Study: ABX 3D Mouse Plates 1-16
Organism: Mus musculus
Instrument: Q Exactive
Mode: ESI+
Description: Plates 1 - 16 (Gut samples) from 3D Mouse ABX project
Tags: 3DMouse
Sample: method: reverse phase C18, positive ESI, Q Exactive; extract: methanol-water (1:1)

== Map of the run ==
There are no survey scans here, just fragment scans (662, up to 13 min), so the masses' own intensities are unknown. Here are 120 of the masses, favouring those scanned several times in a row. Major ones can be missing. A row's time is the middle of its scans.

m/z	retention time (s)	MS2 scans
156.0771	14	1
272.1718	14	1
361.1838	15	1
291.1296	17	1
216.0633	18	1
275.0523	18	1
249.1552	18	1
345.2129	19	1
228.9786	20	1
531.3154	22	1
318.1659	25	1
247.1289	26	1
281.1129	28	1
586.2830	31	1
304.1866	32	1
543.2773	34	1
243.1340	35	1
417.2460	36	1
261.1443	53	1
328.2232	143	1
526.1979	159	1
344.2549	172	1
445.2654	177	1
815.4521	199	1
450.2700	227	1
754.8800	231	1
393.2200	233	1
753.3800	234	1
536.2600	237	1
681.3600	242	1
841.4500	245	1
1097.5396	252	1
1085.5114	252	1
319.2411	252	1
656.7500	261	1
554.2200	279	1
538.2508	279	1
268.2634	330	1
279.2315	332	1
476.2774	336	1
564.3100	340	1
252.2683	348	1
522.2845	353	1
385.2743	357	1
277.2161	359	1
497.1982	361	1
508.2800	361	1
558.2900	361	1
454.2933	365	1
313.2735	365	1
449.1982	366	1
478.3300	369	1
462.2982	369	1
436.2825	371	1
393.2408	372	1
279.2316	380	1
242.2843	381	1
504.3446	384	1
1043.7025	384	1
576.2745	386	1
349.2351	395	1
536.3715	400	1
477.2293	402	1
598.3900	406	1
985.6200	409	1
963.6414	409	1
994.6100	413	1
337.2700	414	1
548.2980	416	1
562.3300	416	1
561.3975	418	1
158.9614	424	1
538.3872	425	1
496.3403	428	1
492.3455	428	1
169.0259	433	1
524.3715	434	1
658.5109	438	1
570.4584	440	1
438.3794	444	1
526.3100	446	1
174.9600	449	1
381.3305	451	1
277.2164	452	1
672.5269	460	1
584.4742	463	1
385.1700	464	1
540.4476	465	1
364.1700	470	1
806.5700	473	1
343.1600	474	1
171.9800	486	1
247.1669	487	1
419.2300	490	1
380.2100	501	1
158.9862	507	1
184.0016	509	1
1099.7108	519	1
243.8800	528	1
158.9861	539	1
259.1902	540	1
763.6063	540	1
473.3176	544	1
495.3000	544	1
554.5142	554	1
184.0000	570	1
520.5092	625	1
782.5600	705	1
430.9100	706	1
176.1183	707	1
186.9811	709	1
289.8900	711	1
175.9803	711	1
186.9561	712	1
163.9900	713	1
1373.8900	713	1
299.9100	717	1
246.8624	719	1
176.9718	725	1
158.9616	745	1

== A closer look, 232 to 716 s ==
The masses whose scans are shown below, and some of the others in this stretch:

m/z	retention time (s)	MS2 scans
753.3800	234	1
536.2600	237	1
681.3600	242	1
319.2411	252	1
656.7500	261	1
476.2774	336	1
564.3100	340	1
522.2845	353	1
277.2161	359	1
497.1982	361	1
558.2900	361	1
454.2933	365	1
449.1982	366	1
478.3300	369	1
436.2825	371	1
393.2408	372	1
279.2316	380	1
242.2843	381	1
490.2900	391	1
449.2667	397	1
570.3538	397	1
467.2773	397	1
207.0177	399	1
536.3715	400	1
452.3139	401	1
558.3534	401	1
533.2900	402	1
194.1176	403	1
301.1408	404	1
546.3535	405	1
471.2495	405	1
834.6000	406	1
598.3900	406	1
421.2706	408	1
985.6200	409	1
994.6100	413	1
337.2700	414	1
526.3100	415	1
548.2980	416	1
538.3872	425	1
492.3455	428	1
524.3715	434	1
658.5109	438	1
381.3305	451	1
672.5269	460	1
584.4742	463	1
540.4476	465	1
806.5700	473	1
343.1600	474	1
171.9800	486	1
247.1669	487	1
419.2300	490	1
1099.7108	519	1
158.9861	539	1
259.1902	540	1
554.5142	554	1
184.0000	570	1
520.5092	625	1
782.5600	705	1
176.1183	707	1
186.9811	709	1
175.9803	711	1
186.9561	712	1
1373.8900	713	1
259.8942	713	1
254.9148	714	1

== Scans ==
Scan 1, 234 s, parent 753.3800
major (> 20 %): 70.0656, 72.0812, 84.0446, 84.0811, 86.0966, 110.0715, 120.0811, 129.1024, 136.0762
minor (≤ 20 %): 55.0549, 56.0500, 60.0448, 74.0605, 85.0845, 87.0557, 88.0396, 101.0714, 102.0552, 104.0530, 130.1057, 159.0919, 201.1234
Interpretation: Small ions: 159.0919 C10H11N2+, 136.0762 C8H10NO+, 129.1024 C6H13N2O+, 120.0811 C8H10N+, 110.0715 C5H8N3+, 102.0552 C4H8NO2+, 101.0714 C4H9N2O+, 88.0396 C3H6NO2+, 86.0966 C5H12N+, 84.0811 C5H10N+, 84.0446 C4H6NO+, 74.0605 C3H8NO+, 72.0812 C4H10N+, 70.0656 C4H8N+, 60.0448 C2H6NO+, 56.0500 C3H6N+, 55.0549 C4H7+. Often a marker: 136.0762 (tyrosine immonium), 120.0811 (phenylalanine immonium), 110.0715 (histidine immonium); isomers are possible.

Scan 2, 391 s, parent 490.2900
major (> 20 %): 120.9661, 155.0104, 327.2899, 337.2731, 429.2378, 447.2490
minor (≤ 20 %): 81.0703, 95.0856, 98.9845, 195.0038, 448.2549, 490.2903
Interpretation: Likely formula C22H46NO7P ([M+Na]+, ion C22H46NNaO7P+). Estimated probability 0.97. Likely class: Glycerophospholipids.
Peak assignments: 490.2903 C22H46NNaO7P+ (precursor) | 447.2490 C20H41NaO7P+ (C2H5N lost) | 429.2378 C20H39NaO6P+ (C2H7NO lost) | 327.2899 C20H39O3+ | 195.0038 C3H9NaO6P+ | 95.0856 C7H11+ | 81.0703 C6H9+

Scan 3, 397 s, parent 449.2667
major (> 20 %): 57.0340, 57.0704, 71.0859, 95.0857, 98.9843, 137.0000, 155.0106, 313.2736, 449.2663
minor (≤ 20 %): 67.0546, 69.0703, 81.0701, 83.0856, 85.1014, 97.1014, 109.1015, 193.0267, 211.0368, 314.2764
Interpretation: Likely formula C22H41O7P ([M+H]+, ion C22H42O7P+). Another ion of the same compound would help confirm this. Estimated probability 0.83.
Peak assignments: 449.2663 C22H42O7P+ (precursor) | 313.2736 C19H37O3+ | 211.0368 C6H12O6P+ | 193.0267 C6H10O5P+ | 155.0106 C3H8O5P+ | 137.0000 C3H6O4P+ | 109.1015 C8H13+ | 98.9843 H4O4P+ | 97.1014 C7H13+ | 95.0857 C7H11+ | 85.1014 C6H13+ | 83.0856 C6H11+ | 81.0701 C6H9+ | 71.0859 C5H11+ | 69.0703 C5H9+ | 67.0546 C5H7+ | 57.0704 C4H9+ | 57.0340 C3H5O+

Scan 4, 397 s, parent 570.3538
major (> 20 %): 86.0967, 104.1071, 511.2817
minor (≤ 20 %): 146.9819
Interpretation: Tentatively the lipid LPC 20:2 (C28H54NO7P, [M+Na]+). Estimated probability 0.53.
Peak assignments: 511.2817 C25H45NaO7P+ (C3H9N lost) | 146.9819 C2H5NaO4P+ | 104.1071 C5H14NO+ | 86.0967 C5H12N+

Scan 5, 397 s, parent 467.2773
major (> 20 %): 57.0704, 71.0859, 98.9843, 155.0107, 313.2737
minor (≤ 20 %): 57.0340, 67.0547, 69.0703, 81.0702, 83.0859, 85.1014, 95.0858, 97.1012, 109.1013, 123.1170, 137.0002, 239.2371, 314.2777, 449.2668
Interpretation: Tentative composition C22H44O8P+. Estimated probability 0.68. Likely class: Glycerophospholipids.
Peak assignments: 449.2668 C22H42O7P+ (H2O lost) | 313.2737 C19H37O3+ | 239.2371 C16H31O+ | 155.0107 C3H8O5P+ | 137.0002 C3H6O4P+ | 123.1170 C9H15+ | 109.1013 C8H13+ | 98.9843 H4O4P+ | 97.1012 C7H13+ | 95.0858 C7H11+ | 85.1014 C6H13+ | 83.0859 C6H11+ | 81.0702 C6H9+ | 71.0859 C5H11+ | 69.0703 C5H9+ | 67.0547 C5H7+ | 57.0704 C4H9+ | 57.0340 C3H5O+

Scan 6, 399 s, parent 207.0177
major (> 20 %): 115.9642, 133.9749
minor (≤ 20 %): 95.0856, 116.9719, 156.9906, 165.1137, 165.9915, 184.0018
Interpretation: Reads as inorganic or metal-containing ion. A better scan would help confirm this. Estimated probability 0.78.

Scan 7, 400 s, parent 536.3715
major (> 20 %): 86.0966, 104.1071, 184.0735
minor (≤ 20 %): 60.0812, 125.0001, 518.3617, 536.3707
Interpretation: Level 3: LPC 19:1 | C27H54NO7P | [M+H]+. Double-bond position and branching are not determined.
Peak assignments: 536.3707 C27H55NO7P+ (precursor) | 518.3617 C27H53NO6P+ (H2O lost) | 184.0735 C5H15NO4P+ | 125.0001 C2H6O4P+ | 104.1071 C5H14NO+ | 86.0966 C5H12N+ | 60.0812 C3H10N+

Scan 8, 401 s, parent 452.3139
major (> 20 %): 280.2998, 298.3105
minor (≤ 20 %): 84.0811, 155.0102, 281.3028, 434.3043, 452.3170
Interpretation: Tentatively the lipid LPE O-17:1 (C22H46NO6P, [M+H]+). Estimated probability 0.64.
Peak assignments: 452.3170 C22H47NO6P+ (precursor) | 434.3043 C22H45NO5P+ (H2O lost) | 298.3105 C19H40NO+ | 280.2998 C19H38N+ | 155.0102 C3H8O5P+ | 84.0811 C5H10N+

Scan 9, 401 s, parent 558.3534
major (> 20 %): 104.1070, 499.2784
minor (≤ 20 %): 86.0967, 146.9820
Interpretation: Appears at about the same time as scan 7, and the two masses fit one molecule, C27H54NO7P, as [M+H]+ there and [M+Na]+ here. Tentatively the lipid LPC 19:1 (C27H54NO7P, [M+Na]+). Estimated probability 0.50.
Peak assignments: 499.2784 C24H45NaO7P+ (C3H9N lost) | 146.9820 C2H5NaO4P+ | 104.1070 C5H14NO+ | 86.0967 C5H12N+

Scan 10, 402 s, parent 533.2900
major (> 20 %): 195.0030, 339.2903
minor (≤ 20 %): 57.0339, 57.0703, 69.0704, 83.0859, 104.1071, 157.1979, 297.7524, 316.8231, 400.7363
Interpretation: Small ions: 104.1071 C5H14NO+, 83.0859 C6H11+, 69.0704 C5H9+, 57.0703 C4H9+.

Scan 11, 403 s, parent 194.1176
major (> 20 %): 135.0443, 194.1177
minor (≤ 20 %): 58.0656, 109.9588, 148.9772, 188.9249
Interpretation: The ion is C11H16NO2+. A better scan would help confirm this. Estimated probability 0.97.
Structure candidates for C11H16NO2 [M]+, most likely first: 0.47 (4-carboxyphenyl)methyl-trimethylazanium, C[N+](C)(C)Cc1ccc(C(=O)O)cc1 | 0.53 something else
Peak assignments: 194.1177 C11H16NO2+ (precursor) | 135.0443 C8H7O2+ (C3H9N lost) | 58.0656 C3H8N+

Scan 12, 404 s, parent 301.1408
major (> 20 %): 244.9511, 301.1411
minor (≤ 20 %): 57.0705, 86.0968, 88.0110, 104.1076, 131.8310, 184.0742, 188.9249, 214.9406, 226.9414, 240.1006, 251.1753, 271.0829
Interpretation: Small ions: 104.1076 C5H14NO+, 86.0968 C5H12N+, 57.0705 C4H9+.

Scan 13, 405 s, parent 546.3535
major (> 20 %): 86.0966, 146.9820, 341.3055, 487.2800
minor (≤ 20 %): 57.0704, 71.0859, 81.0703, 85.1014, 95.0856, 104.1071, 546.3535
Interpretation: Likely formula C26H54NO7P ([M+Na]+, ion C26H54NNaO7P+). Estimated probability 1.00. Likely class: Glycerophospholipids.
Peak assignments: 546.3535 C26H54NNaO7P+ (precursor) | 487.2800 C23H45NaO7P+ (C3H9N lost) | 341.3055 C21H41O3+ | 146.9820 C2H5NaO4P+ | 104.1071 C5H14NO+ | 95.0856 C7H11+ | 86.0966 C5H12N+ | 85.1014 C6H13+ | 81.0703 C6H9+ | 71.0859 C5H11+ | 57.0704 C4H9+

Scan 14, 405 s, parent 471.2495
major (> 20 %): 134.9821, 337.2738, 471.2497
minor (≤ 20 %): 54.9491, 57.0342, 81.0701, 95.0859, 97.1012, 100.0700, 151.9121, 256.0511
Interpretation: Tentatively CCCCCC=CCC=CCCCCCCCC(=O)OCC(O)COP(=O)(O)OC or a related isomer (C22H41O7P, [M+Na]+). Estimated probability 0.52. Likely class: Glycerophospholipids.
Peak assignments: 471.2497 C22H41NaO7P+ (precursor) | 337.2738 C21H37O3+ | 134.9821 CH5NaO4P+ | 97.1012 C7H13+ | 95.0859 C7H11+ | 81.0701 C6H9+ | 57.0342 C3H5O+

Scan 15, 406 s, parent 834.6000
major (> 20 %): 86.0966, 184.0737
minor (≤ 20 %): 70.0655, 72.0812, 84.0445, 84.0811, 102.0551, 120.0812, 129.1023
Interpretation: Fragments are those of a phosphatidylcholine. Mass fits PC 40:6, C48H84NO8P, as [M+H]+.
Peak assignments: 184.0737 C5H15NO4P+ | 120.0812 C8H10N+ | 102.0551 C4H8NO2+ | 86.0966 C5H12N+ | 84.0811 C5H10N+ | 84.0445 C4H6NO+ | 72.0812 C4H10N+ | 70.0655 C4H8N+

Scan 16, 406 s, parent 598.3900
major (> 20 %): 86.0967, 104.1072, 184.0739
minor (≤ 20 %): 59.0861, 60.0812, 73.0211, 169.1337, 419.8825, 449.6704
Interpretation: Tentatively the lipid LPC 24:5 (C32H56NO7P, [M+H]+). Estimated probability 0.69.
Peak assignments: 184.0739 C5H15NO4P+ | 104.1072 C5H14NO+ | 86.0967 C5H12N+ | 60.0812 C3H10N+ | 59.0861 C4H11+

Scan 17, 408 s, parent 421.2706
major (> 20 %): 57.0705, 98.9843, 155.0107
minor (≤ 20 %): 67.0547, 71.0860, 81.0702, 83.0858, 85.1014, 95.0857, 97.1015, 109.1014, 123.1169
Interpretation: Tentative composition C21H42O6P+. Estimated probability 0.74. Likely class: Glycerophospholipids.
Structure candidates for C21H41O6P [M+H]+, most likely first: 0.41 CPA(18:0/0:0), CCCCCCCCCCCCCCCCCC(=O)OCC1COP(=O)(O)O1 | 0.59 something else
Peak assignments: 155.0107 C3H8O5P+ | 123.1169 C9H15+ | 109.1014 C8H13+ | 98.9843 H4O4P+ | 97.1015 C7H13+ | 95.0857 C7H11+ | 85.1014 C6H13+ | 83.0858 C6H11+ | 81.0702 C6H9+ | 71.0860 C5H11+ | 67.0547 C5H7+ | 57.0705 C4H9+

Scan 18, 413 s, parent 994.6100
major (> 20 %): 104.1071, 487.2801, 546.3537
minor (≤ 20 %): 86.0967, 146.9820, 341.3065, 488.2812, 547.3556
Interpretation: Small ions: 104.1071 C5H14NO+, 86.0967 C5H12N+. Often a marker: 104.1071 (choline), 86.0967 (leucine or isoleucine immonium); isomers are possible.

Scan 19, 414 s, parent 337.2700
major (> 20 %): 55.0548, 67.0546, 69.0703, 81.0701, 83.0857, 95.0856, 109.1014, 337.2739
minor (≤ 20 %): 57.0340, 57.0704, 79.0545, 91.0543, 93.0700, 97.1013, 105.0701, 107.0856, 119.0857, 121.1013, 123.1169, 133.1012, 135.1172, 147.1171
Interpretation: Small ions: 135.1172 C10H15+, 133.1012 C10H13+, 123.1169 C9H15+, 121.1013 C9H13+, 119.0857 C9H11+, 109.1014 C8H13+, 107.0856 C8H11+, 105.0701 C8H9+, 97.1013 C7H13+, 95.0856 C7H11+, 93.0700 C7H9+, 91.0543 C7H7+, 83.0857 C6H11+, 81.0701 C6H9+, 79.0545 C6H7+, 69.0703 C5H9+, 67.0546 C5H7+, 57.0704 C4H9+, 57.0340 C3H5O+, 55.0548 C4H7+. Candidate ion formulas, none certain: C16H37N2O5+ 0.14.

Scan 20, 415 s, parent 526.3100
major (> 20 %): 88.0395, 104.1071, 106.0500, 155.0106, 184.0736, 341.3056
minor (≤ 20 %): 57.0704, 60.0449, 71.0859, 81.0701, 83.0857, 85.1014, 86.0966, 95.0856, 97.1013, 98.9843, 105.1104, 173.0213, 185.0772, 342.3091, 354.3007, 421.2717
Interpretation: Small ions: 106.0500 C3H8NO3+, 104.1071 C5H14NO+, 97.1013 C7H13+, 95.0856 C7H11+, 88.0395 C3H6NO2+, 86.0966 C5H12N+, 85.1014 C6H13+, 83.0857 C6H11+, 81.0701 C6H9+, 71.0859 C5H11+, 60.0449 C2H6NO+, 57.0704 C4H9+. Often a marker: 104.1071 (choline); isomers are possible.

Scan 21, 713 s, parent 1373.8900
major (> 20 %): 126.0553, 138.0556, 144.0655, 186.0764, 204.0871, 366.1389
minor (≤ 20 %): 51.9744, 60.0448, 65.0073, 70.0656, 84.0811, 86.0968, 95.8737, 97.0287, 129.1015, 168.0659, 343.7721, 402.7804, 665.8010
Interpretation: Small ions: 168.0659 C8H10NO3+, 144.0655 C6H10NO3+, 138.0556 C7H8NO2+, 126.0553 C6H8NO2+, 97.0287 C5H5O2+, 86.0968 C5H12N+, 84.0811 C5H10N+, 70.0656 C4H8N+, 60.0448 C2H6NO+.

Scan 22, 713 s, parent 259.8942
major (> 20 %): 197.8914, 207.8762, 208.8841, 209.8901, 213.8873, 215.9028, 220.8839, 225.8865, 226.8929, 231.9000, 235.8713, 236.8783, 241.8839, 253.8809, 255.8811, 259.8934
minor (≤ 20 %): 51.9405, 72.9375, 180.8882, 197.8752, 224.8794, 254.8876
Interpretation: Reads as inorganic or metal-containing ion. Estimated probability 0.80.

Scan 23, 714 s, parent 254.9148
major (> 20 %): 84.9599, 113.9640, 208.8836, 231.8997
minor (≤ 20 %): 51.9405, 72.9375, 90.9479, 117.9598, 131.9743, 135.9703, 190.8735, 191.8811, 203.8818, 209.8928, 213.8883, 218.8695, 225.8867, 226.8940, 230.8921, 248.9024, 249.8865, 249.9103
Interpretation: Reads as inorganic or metal-containing ion. Estimated probability 0.80.

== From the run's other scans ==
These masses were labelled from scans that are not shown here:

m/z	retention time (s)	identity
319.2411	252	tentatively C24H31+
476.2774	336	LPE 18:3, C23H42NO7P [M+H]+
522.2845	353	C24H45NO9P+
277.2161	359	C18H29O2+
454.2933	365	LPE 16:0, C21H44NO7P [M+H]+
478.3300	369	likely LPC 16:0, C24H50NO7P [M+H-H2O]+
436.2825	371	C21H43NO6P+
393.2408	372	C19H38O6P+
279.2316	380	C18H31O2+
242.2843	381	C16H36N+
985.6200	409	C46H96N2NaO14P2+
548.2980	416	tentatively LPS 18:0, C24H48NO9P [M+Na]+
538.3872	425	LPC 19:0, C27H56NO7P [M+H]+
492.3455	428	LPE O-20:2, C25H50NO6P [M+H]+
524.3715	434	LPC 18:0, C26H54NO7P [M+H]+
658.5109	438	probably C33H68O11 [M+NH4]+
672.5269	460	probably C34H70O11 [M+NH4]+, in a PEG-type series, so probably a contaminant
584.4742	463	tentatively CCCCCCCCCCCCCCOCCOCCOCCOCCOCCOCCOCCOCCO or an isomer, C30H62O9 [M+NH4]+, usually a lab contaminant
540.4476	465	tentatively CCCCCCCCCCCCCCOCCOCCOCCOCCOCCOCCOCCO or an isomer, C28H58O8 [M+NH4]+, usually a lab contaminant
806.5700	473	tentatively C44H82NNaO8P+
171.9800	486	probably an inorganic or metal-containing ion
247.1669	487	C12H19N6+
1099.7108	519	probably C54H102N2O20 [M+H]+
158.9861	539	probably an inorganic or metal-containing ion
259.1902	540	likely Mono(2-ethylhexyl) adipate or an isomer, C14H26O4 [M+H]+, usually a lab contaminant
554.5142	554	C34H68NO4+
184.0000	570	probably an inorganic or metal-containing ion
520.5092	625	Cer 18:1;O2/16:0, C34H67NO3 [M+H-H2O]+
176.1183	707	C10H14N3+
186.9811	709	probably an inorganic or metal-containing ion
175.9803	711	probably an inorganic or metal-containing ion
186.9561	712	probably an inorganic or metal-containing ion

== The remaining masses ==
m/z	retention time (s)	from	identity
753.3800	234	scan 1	not assigned
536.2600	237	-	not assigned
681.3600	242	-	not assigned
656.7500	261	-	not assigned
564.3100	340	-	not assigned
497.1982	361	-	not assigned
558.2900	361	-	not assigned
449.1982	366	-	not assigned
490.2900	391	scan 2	probably C22H46NO7P [M+Na]+
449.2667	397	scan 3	probably C22H41O7P [M+H]+
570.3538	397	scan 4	tentatively LPC 20:2, C28H54NO7P [M+Na]+
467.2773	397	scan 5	tentatively C22H44O8P+
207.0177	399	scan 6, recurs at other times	probably an inorganic or metal-containing ion (perhaps background, or a peak's tail)
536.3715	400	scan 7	LPC 19:1, C27H54NO7P [M+H]+
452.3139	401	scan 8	tentatively LPE O-17:1, C22H46NO6P [M+H]+
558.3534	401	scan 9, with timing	probably [M+Na]+ of the molecule that gives 536.3715 (LPC 19:1)
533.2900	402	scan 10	not assigned
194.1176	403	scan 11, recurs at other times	probably C11H16NO2+ (perhaps background, or a peak's tail)
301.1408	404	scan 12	not assigned
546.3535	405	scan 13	probably C26H54NO7P [M+Na]+
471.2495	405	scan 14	tentatively CCCCCC=CCC=CCCCCCCCC(=O)OCC(O)COP(=O)(O)OC or an isomer, C22H41O7P [M+Na]+
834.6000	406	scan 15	PC 40:6, C48H84NO8P [M+H]+
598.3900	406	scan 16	tentatively LPC 24:5, C32H56NO7P [M+H]+
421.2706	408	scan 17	tentatively C21H42O6P+
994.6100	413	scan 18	not assigned
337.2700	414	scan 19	not assigned
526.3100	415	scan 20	not assigned
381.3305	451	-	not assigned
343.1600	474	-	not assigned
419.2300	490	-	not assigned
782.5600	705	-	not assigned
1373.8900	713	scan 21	not assigned
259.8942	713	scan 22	probably an inorganic or metal-containing ion
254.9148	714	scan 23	probably an inorganic or metal-containing ion

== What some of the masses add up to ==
- At 400 s, 2 masses probably come from one molecule, LPC 19:1 (C27H54NO7P): 536.3715 [M+H]+ and 558.3534 [M+Na]+.